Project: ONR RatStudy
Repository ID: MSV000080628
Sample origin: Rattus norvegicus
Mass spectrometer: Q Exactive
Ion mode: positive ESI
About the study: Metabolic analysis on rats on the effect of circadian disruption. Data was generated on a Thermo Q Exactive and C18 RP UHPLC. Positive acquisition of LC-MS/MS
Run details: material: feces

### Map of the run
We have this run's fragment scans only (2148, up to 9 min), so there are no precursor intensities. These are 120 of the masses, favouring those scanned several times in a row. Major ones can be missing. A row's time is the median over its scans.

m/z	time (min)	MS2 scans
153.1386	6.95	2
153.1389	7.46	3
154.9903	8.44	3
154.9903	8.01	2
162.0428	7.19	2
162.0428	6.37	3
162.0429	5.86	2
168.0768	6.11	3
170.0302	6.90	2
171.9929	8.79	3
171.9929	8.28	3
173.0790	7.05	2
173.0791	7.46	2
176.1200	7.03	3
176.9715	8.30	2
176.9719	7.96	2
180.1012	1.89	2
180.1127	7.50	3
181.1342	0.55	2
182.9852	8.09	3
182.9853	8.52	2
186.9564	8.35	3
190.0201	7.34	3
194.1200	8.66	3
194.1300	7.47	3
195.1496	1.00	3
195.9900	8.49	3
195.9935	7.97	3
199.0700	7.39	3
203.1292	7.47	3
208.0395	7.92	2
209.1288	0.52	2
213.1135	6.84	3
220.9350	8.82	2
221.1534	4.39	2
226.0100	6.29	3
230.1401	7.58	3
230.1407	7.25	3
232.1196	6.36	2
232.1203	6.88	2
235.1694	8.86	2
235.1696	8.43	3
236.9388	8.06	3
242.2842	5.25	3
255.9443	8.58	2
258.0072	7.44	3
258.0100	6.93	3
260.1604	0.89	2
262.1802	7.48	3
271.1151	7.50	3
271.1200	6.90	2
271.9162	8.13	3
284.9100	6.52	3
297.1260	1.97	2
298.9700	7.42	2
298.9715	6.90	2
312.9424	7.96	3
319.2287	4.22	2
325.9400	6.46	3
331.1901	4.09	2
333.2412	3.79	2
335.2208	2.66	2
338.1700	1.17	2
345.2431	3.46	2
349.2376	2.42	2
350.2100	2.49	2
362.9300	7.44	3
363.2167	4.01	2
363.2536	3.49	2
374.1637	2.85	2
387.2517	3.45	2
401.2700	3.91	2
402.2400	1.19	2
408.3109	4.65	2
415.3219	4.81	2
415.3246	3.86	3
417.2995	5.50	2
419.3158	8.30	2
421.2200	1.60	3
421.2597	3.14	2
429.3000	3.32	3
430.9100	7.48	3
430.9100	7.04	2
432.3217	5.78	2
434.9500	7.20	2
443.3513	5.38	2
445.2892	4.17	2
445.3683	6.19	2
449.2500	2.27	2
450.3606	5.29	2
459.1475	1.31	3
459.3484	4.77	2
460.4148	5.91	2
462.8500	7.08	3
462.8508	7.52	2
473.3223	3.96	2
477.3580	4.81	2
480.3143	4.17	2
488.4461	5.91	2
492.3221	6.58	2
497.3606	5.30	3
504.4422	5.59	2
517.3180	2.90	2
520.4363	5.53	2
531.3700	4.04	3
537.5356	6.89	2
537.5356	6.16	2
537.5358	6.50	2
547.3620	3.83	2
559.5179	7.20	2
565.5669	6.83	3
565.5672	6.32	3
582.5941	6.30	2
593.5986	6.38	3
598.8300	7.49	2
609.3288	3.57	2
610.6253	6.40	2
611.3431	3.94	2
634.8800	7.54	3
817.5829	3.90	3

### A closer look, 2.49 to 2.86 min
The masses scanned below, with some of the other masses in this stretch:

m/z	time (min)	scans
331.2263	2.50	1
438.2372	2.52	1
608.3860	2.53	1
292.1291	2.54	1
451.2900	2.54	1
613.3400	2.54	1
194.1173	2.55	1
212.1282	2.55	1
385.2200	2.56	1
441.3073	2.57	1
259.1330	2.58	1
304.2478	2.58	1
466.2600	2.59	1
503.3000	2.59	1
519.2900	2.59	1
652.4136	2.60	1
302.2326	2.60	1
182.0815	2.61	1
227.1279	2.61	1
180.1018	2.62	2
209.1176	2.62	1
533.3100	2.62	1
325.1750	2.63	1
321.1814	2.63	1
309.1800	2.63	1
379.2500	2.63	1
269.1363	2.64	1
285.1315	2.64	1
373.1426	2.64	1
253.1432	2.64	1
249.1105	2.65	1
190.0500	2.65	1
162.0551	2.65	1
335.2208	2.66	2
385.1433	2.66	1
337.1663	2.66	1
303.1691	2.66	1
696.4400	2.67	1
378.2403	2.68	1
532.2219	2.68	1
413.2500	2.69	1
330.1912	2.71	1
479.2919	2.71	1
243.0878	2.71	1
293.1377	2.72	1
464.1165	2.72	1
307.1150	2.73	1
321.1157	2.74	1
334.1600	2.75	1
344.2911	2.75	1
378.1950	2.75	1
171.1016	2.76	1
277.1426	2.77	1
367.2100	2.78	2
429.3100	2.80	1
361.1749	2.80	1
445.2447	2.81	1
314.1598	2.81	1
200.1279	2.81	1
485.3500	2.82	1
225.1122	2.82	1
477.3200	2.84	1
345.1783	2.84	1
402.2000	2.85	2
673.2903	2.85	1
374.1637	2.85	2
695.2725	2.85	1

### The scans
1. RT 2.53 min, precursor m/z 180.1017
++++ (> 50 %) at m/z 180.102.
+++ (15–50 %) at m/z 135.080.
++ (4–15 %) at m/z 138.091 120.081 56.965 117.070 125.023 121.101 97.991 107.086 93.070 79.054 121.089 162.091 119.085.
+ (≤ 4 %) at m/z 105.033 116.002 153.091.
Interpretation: Ion formula C10H14NO2+; adduct and structure open. Possibly formed in the source. Estimated probability 0.99.
Peaks: 180.102 C10H14NO2+ (precursor); 162.091 C10H12NO+ loss of H2O; 153.091 C9H13O2+ loss of HCN; 138.091 C8H12NO+ loss of C2H2O; 135.080 C9H11O+ loss of CH3NO; 121.101 C9H13+ loss of CHNO2; 121.089 C8H11N+•; 120.081 C8H10N+ loss of C2H4O2; 119.085 C9H11+ loss of CH3NO2; 117.070 C9H9+ loss of CH5NO2; 107.086 C8H11+ loss of C2H3NO2; 105.033 C7H5O+ loss of C3H9NO; 93.070 C7H9+ loss of C3H5NO2; 79.054 C6H7+ loss of C4H7NO2

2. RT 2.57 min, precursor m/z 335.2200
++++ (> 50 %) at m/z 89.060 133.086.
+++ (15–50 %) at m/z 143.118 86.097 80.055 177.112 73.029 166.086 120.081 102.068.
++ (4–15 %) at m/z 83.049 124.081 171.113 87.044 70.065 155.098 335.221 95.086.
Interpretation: By mass alone: 120.081 C8H10N+, 95.086 C7H11+, 89.060 C4H9O2+, 87.044 C4H7O2+, 86.097 C5H12N+, 73.029 C3H5O2+, 70.065 C4H8N+. Commonly read as 120.081 (phenylalanine immonium), 89.060 (polyethylene glycol unit), 86.097 (leucine or isoleucine immonium), though other structures fit. No formula scored well. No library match.

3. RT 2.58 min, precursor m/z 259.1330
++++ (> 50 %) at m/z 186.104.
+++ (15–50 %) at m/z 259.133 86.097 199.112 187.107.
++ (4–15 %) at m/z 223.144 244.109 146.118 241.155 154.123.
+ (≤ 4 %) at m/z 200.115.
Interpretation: Losses from the precursor: C2H4O2 to 199.112. By mass alone: 86.097 C5H12N+. Commonly read as 86.097 (leucine or isoleucine immonium), though other structures fit. No formula scored well. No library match.

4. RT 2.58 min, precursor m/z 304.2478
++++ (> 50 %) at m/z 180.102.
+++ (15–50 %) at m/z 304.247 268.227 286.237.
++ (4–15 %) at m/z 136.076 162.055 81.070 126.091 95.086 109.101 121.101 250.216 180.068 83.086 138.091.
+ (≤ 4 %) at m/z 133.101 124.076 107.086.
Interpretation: Best ion formula, uncertain: C16H34NO4+. Much of the strong signal is not assigned to this ion.

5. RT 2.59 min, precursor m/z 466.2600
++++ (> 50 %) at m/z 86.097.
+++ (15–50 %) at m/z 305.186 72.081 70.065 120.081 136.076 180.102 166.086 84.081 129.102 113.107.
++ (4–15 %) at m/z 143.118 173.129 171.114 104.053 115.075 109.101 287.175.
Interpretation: Best ion formula, uncertain: C28H36NO5+. This spectrum alone may not be enough to confirm it. Estimated probability 0.60.
Peaks: 180.102 C10H14NO2+; 166.086 C9H12NO2+; 136.076 C8H10NO+; 120.081 C8H10N+; 115.075 C6H11O2+; 109.101 C8H13+; 86.097 C5H12N+; 84.081 C5H10N+; 72.081 C4H10N+; 70.065 C4H8N+

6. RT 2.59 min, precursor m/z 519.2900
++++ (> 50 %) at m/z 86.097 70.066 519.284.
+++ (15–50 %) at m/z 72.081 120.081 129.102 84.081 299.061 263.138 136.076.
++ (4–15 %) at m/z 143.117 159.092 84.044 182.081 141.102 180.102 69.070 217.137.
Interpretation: By mass alone: 159.092 C10H11N2+, 120.081 C8H10N+, 86.097 C5H12N+, 84.081 C5H10N+, 84.044 C4H6NO+, 72.081 C4H10N+, 70.066 C4H8N+, 69.070 C5H9+. Commonly read as 120.081 (phenylalanine immonium), 86.097 (leucine or isoleucine immonium), 84.081 (lysine or pipecolate immonium), though other structures fit. No formula scored well. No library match.

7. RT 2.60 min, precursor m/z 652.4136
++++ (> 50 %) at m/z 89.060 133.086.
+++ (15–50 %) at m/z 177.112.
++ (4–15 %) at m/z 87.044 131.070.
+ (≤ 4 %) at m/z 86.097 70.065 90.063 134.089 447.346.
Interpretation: [M+NH4]+ of C28H58O15. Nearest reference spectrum HO-PEG14-OH, OCCOCCOCCOCCOCCOCCOCCOCCOCCOCCOCCOCCOCCOCCO; the fit is partial, so an isomer is as likely.
Peaks: 177.112 C8H17O4+; 133.086 C6H13O3+; 131.070 C6H11O3+; 89.060 C4H9O2+; 87.044 C4H7O2+

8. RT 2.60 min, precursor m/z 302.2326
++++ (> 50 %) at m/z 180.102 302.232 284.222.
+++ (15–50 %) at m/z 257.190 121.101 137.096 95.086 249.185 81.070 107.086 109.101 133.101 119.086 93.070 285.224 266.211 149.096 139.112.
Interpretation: Best ion formula, uncertain: C16H32NO4+. Estimated probability 0.78.
Peaks: 302.232 C16H32NO4+ (precursor); 284.222 C16H30NO3+ loss of H2O; 266.211 C16H28NO2+ loss of 2 H2O; 249.185 C16H25O2+ loss of 2 H2O + NH3; 149.096 C10H13O+; 139.112 C9H15O+ loss of C7H17NO3; 137.096 C9H13O+; 133.101 C10H13+; 121.101 C9H13+; 119.086 C9H11+; 109.101 C8H13+ loss of C8H19NO4; 107.086 C8H11+; 95.086 C7H11+; 93.070 C7H9+; 81.070 C6H9+

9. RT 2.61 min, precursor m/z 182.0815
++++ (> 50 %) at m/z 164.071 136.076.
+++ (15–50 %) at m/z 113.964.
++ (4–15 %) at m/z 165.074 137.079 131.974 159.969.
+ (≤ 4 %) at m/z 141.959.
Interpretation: Ion C9H12NO3+, likely [M+H]+ of C9H11NO3; structure open. Estimated probability 0.90.
Peaks: 164.071 C9H10NO2+ loss of H2O; 136.076 C8H10NO+ loss of CH2O2

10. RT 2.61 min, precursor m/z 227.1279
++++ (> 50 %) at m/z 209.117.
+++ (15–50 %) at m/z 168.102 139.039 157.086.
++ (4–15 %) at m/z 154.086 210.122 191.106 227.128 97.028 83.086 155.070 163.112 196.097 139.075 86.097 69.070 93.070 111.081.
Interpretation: Ion C12H19O4+, likely [M+H]+ of C12H18O4; structure open. Estimated probability 0.87.
Peaks: 227.128 C12H19O4+ (precursor); 209.117 C12H17O3+ loss of H2O; 191.106 C12H15O2+ loss of 2 H2O; 163.112 C11H15O+ loss of CH2O2 + H2O; 157.086 C8H13O3+ loss of C4H6O; 155.070 C8H11O3+ loss of C4H8O; 139.075 C8H11O2+ loss of C4H8O2; 139.039 C7H7O3+ loss of C5H12O; 111.081 C7H11O+ loss of C5H8O3; 97.028 C5H5O2+ loss of C7H14O2; 93.070 C7H9+ loss of C5H10O4; 83.086 C6H11+ loss of C6H8O4; 69.070 C5H9+ loss of C7H10O4

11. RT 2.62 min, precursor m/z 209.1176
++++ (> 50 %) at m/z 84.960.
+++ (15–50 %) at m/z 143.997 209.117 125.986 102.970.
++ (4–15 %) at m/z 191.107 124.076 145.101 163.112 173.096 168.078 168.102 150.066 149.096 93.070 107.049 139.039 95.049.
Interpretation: Best ion formula, uncertain: C12H17O3+. Much of the strong signal is not assigned to this ion.

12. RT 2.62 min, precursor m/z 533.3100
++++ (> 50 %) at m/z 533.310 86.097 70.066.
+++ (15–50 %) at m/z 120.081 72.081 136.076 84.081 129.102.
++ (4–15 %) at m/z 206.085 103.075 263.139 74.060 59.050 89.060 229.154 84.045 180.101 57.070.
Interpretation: By mass alone: 136.076 C8H10NO+, 120.081 C8H10N+, 89.060 C4H9O2+, 86.097 C5H12N+, 84.081 C5H10N+, 84.045 C4H6NO+, 74.060 C3H8NO+, 72.081 C4H10N+, 70.066 C4H8N+, 59.050 C3H7O+, 57.070 C4H9+. Commonly read as 136.076 (tyrosine immonium), 120.081 (phenylalanine immonium), 86.097 (leucine or isoleucine immonium), though other structures fit. No formula scored well. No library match.

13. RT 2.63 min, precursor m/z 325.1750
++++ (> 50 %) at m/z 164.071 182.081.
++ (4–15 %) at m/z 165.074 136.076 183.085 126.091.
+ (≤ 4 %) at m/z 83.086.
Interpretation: Best ion formula, uncertain: C16H25N2O5+. This spectrum alone may not be enough to confirm it. Estimated probability 0.58.
Peaks: 182.081 C9H12NO3+ loss of C7H13NO2; 164.071 C9H10NO2+ loss of C7H15NO3; 136.076 C8H10NO+ loss of C8H15NO4; 126.091 C7H12NO+ loss of C9H13NO4

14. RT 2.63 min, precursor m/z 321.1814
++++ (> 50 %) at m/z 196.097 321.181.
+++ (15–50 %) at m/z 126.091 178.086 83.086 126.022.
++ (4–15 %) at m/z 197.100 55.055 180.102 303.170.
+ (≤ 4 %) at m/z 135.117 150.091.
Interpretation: Best ion formula, uncertain: C17H25N2O4+. Estimated probability 0.81.
Peaks: 321.181 C17H25N2O4+ (precursor); 303.170 C17H23N2O3+ loss of H2O; 196.097 C10H14NO3+ loss of C7H11NO; 180.102 C10H14NO2+ loss of C7H11NO2; 178.086 C10H12NO2+ loss of C7H13NO2; 126.091 C7H12NO+ loss of C10H13NO3; 83.086 C6H11+; 55.055 C4H7+

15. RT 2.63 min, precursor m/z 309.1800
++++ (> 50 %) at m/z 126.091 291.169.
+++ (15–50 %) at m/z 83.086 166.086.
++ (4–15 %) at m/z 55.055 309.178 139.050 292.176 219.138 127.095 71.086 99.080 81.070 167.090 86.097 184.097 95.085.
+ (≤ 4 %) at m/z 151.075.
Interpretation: Best ion formula, uncertain: C16H25N2O4+. This spectrum alone may not be enough to confirm it. Estimated probability 0.65.
Peaks: 309.178 C16H25N2O4+ (precursor); 291.169 C16H23N2O3+ loss of H2O; 219.138 C14H19O2+ loss of C2H6N2O2; 184.097 C9H14NO3+ loss of C7H11NO; 166.086 C9H12NO2+ loss of C7H13NO2; 139.050 C6H7N2O2+ loss of C10H18O2; 126.091 C7H12NO+ loss of C9H13NO3; 99.080 C6H11O+; 95.085 C7H11+; 86.097 C5H12N+; 83.086 C6H11+; 81.070 C6H9+; 71.086 C5H11+; 55.055 C4H7+

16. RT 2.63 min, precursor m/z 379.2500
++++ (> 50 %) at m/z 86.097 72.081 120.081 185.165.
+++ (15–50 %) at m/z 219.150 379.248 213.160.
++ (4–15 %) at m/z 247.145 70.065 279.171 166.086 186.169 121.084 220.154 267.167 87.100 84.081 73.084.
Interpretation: By mass alone: 120.081 C8H10N+, 86.097 C5H12N+, 84.081 C5H10N+, 72.081 C4H10N+, 70.065 C4H8N+. Commonly read as 120.081 (phenylalanine immonium), 86.097 (leucine or isoleucine immonium), though other structures fit. No formula scored well. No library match.

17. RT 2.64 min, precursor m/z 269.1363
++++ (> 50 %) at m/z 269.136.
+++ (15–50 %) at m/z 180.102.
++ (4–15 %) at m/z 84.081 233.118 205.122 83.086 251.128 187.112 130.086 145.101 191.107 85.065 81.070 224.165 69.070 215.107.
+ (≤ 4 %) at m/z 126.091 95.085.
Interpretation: By mass alone: 145.101 C11H13+, 95.085 C7H11+, 84.081 C5H10N+, 83.086 C6H11+, 81.070 C6H9+, 69.070 C5H9+. Commonly read as 84.081 (lysine or pipecolate immonium), though other structures fit. No formula scored well. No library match.

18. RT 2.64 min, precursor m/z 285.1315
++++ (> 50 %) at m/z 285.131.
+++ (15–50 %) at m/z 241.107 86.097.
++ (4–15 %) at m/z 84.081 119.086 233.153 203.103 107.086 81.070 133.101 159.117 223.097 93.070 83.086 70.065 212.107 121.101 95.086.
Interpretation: By mass alone: 159.117 C12H15+, 133.101 C10H13+, 121.101 C9H13+, 119.086 C9H11+, 107.086 C8H11+, 95.086 C7H11+, 93.070 C7H9+, 86.097 C5H12N+, 84.081 C5H10N+, 83.086 C6H11+, 81.070 C6H9+, 70.065 C4H8N+. Commonly read as 86.097 (leucine or isoleucine immonium), 84.081 (lysine or pipecolate immonium), 70.065 (proline immonium), though other structures fit. No formula scored well. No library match.

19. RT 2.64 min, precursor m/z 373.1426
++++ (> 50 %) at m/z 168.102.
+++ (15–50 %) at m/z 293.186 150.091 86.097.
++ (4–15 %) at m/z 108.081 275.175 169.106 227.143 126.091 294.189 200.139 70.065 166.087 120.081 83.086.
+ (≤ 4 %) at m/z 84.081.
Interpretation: Losses from the precursor: SO3 to 293.186. By mass alone: 108.081 C7H10N+, 86.097 C5H12N+, 70.065 C4H8N+. Commonly read as 86.097 (leucine or isoleucine immonium), though other structures fit. Candidate ion formulas, none certain: C16H25N2O6S+, score 0.12. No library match.

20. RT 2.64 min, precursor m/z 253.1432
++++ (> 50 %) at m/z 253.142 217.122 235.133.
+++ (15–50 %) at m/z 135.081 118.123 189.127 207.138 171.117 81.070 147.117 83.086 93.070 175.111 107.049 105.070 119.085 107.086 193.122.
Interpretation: Ion formula C14H21O4+; adduct and structure open. Estimated probability 1.00.
Peaks: 253.142 C14H21O4+ (precursor); 235.133 C14H19O3+ loss of H2O; 217.122 C14H17O2+ loss of 2 H2O; 207.138 C13H19O2+ loss of CH2O2; 193.122 C12H17O2+ loss of C2H4O2; 189.127 C13H17O+ loss of CH2O2 + H2O; 175.111 C12H15O+ loss of C2H6O3; 171.117 C13H15+; 147.117 C11H15+ loss of C3H6O4; 135.081 C9H11O+ loss of C5H10O3; 119.085 C9H11+ loss of C5H10O4; 107.086 C8H11+ loss of C6H10O4; 107.049 C7H7O+ loss of C7H14O3; 105.070 C8H9+ loss of C6H12O4; 93.070 C7H9+ loss of C7H12O4; 83.086 C6H11+ loss of C8H10O4; 81.070 C6H9+ loss of C8H12O4

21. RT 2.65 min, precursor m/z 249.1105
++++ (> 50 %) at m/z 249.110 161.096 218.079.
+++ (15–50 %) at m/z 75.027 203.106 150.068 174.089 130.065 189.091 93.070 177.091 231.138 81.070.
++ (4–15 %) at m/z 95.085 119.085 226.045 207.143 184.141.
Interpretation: Comes out with scan 10, and together they fit one molecule, C12H18O4, as [M+H]+ there and [M+Na]+ here. From this scan alone: Losses from the precursor: CH2O2 to 203.106. By mass alone: 130.065 C9H8N+, 119.085 C9H11+, 95.085 C7H11+, 93.070 C7H9+, 81.070 C6H9+. Commonly read as 130.065 (indole methylene), though other structures fit. No formula scored well. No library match.

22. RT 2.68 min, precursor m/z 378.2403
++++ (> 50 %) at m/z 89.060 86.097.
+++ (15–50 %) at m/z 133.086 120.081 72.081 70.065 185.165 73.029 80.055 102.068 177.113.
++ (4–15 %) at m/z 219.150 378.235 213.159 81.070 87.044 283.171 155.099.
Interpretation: Ion C20H32N3O4+, likely [M+H]+ of C20H31N3O4; structure open. Estimated probability 0.95. Likely class: Polypeptides.
Peaks: 378.235 C20H32N3O4+ (precursor); 283.171 C19H23O2+; 219.150 C13H19N2O+ loss of C7H13NO3; 213.159 C11H21N2O2+ loss of C9H11NO2; 185.165 C10H21N2O+ loss of C10H11NO3; 120.081 C8H10N+; 87.044 C4H7O2+; 86.097 C5H12N+; 81.070 C6H9+; 73.029 C3H5O2+; 72.081 C4H10N+; 70.065 C4H8N+

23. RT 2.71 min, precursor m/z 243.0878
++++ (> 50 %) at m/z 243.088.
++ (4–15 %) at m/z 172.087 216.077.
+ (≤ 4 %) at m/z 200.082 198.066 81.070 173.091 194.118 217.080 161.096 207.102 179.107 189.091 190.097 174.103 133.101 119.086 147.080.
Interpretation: lumichrome, Cc1cc2nc3[nH]c(=O)[nH]c(=O)c3nc2cc1C; C12H10N4O2, [M+H]+. No standard was run. Estimated probability 0.91.
Possible structures for C12H10N4O2 [M+H]+ (probability): lumichrome, Cc1cc2nc3[nH]c(=O)[nH]c(=O)c3nc2cc1C: 91%; something else: 9%
Peaks: 243.088 C12H11N4O2+ (precursor); 216.077 C11H10N3O2+ loss of HCN; 200.082 C11H10N3O+ loss of HNCO; 198.066 C11H8N3O+ loss of CH3NO; 172.087 C10H10N3+ loss of C2HNO2; 147.080 C10H11O+ loss of C2N4O; 119.086 C9H11+ loss of C3N4O2

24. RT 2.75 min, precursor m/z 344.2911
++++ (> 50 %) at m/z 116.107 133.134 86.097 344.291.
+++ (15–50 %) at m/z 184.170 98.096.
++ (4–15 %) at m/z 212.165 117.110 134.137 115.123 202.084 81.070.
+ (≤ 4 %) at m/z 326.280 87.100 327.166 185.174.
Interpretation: Ion C18H38N3O3+, likely [M+H]+ of C18H37N3O3; structure open. Estimated probability 0.92.
Peaks: 344.291 C18H38N3O3+ (precursor); 212.165 C12H22NO2+ loss of C6H16N2O; 184.170 C11H22NO+ loss of C7H16N2O2; 133.134 C6H17N2O+; 116.107 C6H14NO+; 115.123 C6H15N2+; 98.096 C6H12N+; 86.097 C5H12N+; 81.070 C6H9+

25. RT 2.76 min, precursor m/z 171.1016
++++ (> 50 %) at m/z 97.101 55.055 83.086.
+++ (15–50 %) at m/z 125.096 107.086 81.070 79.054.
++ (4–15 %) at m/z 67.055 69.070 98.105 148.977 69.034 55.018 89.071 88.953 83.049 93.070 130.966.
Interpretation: Ion formula C9H15O3+; adduct and structure open. Estimated probability 1.00. Likely class: Lactones.
Peaks: 125.096 C8H13O+ loss of CH2O2; 107.086 C8H11+ loss of CH2O2 + H2O; 97.101 C7H13+ loss of C2H2O3; 93.070 C7H9+ loss of C2H6O3; 83.086 C6H11+ loss of C3H4O3; 83.049 C5H7O+ loss of C4H8O2; 81.070 C6H9+ loss of C3H6O3; 79.054 C6H7+ loss of C3H8O3; 69.070 C5H9+ loss of C4H6O3; 69.034 C4H5O+ loss of C5H10O2; 67.055 C5H7+ loss of C4H8O3; 55.055 C4H7+ loss of C5H8O3; 55.018 C3H3O+ loss of C6H12O2

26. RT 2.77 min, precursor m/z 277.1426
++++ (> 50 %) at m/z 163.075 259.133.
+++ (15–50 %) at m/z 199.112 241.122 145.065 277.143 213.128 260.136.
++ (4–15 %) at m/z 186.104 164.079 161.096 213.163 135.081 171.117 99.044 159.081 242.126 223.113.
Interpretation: Ion formula C16H21O4+; adduct and structure open. Estimated probability 1.00.
Peaks: 277.143 C16H21O4+ (precursor); 259.133 C16H19O3+ loss of H2O; 241.122 C16H17O2+ loss of 2 H2O; 223.113 C16H15O+ loss of 3 H2O; 213.128 C15H17O+ loss of CH2O2 + H2O; 199.112 C14H15O+ loss of C2H6O3; 186.104 C13H14O+•; 171.117 C13H15+ loss of C3H6O4; 163.075 C10H11O2+ loss of C6H10O2; 161.096 C11H13O+ loss of C5H8O3; 159.081 C11H11O+ loss of C5H10O3; 145.065 C10H9O+ loss of C6H12O3; 135.081 C9H11O+ loss of C7H10O3; 99.044 C5H7O2+ loss of C11H14O2

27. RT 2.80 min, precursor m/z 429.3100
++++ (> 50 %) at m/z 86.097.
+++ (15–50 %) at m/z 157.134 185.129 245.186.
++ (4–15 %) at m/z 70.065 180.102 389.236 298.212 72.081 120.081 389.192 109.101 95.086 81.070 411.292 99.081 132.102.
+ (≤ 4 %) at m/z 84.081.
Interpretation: Ion C21H41N4O5+, likely [M+H]+ of C21H40N4O5; structure open. Estimated probability 0.96. Likely class: Polypeptides.
Peaks: 298.212 C15H28N3O3+ loss of C6H13NO2; 245.186 C12H25N2O3+ loss of C9H16N2O2; 185.129 C9H17N2O2+; 180.102 C10H14NO2+; 157.134 C8H17N2O+; 132.102 C6H14NO2+; 120.081 C8H10N+; 109.101 C8H13+; 99.081 C6H11O+; 95.086 C7H11+; 86.097 C5H12N+; 81.070 C6H9+; 72.081 C4H10N+; 70.065 C4H8N+

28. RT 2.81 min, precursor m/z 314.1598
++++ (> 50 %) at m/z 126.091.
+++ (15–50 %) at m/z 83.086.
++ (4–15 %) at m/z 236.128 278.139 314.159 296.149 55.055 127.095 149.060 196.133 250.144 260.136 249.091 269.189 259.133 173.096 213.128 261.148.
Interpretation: Ion formula C15H24NO6+; adduct and structure open. Estimated probability 0.97.
Peaks: 314.159 C15H24NO6+ (precursor); 296.149 C15H22NO5+ loss of H2O; 278.139 C15H20NO4+ loss of 2 H2O; 250.144 C14H20NO3+ loss of CH2O2 + H2O; 236.128 C13H18NO3+ loss of C2H6O3; 196.133 C11H18NO2+ loss of C4H6O4; 173.096 C12H13O+; 149.060 C9H9O2+ loss of C6H15NO4; 126.091 C7H12NO+ loss of C8H12O5; 83.086 C6H11+; 55.055 C4H7+

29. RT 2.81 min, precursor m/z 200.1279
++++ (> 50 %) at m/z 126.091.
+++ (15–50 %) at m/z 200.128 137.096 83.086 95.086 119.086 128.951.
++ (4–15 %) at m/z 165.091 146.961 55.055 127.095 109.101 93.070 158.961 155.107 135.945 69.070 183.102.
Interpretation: Ion C10H18NO3+, likely [M+H]+ of C10H17NO3; structure open. Estimated probability 0.94.
Peaks: 200.128 C10H18NO3+ (precursor); 183.102 C10H15O3+ loss of NH3; 165.091 C10H13O2+ loss of H2O + NH3; 155.107 C9H15O2+ loss of CH3NO; 137.096 C9H13O+ loss of CH5NO2; 126.091 C7H12NO+ loss of C3H6O2; 119.086 C9H11+; 109.101 C8H13+ loss of C2H5NO3; 95.086 C7H11+ loss of C3H7NO3; 93.070 C7H9+ loss of C3H9NO3; 83.086 C6H11+ loss of C4H7NO3; 69.070 C5H9+ loss of C5H9NO3; 55.055 C4H7+ loss of C6H11NO3

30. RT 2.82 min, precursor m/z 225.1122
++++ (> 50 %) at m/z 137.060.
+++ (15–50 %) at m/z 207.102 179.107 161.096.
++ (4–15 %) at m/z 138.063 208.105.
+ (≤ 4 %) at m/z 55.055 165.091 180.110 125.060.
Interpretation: Ion C12H17O4+, likely [M+H]+ of C12H16O4; structure open. Estimated probability 0.97.
Peaks: 207.102 C12H15O3+ loss of H2O; 179.107 C11H15O2+ loss of CH2O2; 161.096 C11H13O+ loss of CH2O2 + H2O; 137.060 C8H9O2+ loss of C4H8O2

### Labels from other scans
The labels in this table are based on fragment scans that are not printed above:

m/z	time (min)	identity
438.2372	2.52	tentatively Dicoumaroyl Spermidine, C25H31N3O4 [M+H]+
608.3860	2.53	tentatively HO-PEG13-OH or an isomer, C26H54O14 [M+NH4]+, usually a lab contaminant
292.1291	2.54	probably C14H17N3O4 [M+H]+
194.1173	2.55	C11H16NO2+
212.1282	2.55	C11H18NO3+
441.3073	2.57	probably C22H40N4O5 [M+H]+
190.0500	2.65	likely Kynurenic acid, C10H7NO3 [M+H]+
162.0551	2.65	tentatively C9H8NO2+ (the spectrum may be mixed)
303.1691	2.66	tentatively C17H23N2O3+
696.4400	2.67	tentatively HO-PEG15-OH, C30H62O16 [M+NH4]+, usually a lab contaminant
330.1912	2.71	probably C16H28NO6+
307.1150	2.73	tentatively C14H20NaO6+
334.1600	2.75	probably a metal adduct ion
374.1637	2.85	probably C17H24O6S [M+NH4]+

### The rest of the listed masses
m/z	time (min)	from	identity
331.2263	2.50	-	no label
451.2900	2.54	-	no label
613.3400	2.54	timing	probably [M+Na]+ of the molecule that gives 608.3860 (tentatively HO-PEG13-OH or an isomer), usually a lab contaminant
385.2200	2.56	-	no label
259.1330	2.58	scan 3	no label
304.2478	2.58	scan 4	tentatively C16H34NO4+ (the spectrum may be mixed)
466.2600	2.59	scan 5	tentatively C28H36NO5+
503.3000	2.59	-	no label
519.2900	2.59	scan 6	no label
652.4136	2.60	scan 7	tentatively HO-PEG14-OH or an isomer, C28H58O15 [M+NH4]+, usually a lab contaminant
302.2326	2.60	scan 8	tentatively C16H32NO4+
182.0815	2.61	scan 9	probably C9H11NO3 [M+H]+
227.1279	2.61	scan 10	probably C12H18O4 [M+H]+
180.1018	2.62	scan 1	C10H14NO2+
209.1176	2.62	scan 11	tentatively C12H17O3+ (the spectrum may be mixed)
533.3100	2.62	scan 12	no label
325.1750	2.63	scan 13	tentatively C16H25N2O5+
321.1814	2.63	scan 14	tentatively C17H25N2O4+
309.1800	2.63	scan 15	tentatively C16H25N2O4+
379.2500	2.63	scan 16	no label
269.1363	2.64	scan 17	no label
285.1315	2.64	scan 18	no label
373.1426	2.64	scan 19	no label
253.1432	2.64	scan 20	C14H21O4+
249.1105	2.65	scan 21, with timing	probably [M+Na]+ of the molecule that gives 227.1279 (C12H18O4)
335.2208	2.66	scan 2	no label
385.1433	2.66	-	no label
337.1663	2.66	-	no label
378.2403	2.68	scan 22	probably C20H31N3O4 [M+H]+
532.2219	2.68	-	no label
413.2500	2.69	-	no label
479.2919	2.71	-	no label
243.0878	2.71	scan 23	lumichrome, C12H10N4O2 [M+H]+
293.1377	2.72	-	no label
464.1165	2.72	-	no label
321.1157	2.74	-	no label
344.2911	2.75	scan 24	probably C18H37N3O3 [M+H]+
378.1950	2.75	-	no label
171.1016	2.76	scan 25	C9H15O3+
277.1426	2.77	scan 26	C16H21O4+
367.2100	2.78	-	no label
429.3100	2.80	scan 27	probably C21H40N4O5 [M+H]+
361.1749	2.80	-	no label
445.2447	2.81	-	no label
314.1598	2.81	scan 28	C15H24NO6+
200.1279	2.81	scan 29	probably C10H17NO3 [M+H]+
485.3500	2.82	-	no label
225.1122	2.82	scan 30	probably C12H16O4 [M+H]+
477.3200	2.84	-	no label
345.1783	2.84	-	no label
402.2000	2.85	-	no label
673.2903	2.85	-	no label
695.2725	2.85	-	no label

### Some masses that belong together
- At 2.53 min, 2 masses probably come from one molecule, tentatively HO-PEG13-OH or an isomer (C26H54O14), usually a lab contaminant: 608.3860 [M+NH4]+ and 613.3400 [M+Na]+.
- At 2.61 min, 2 masses probably come from one molecule, C12H18O4: 227.1279 [M+H]+ and 249.1105 [M+Na]+.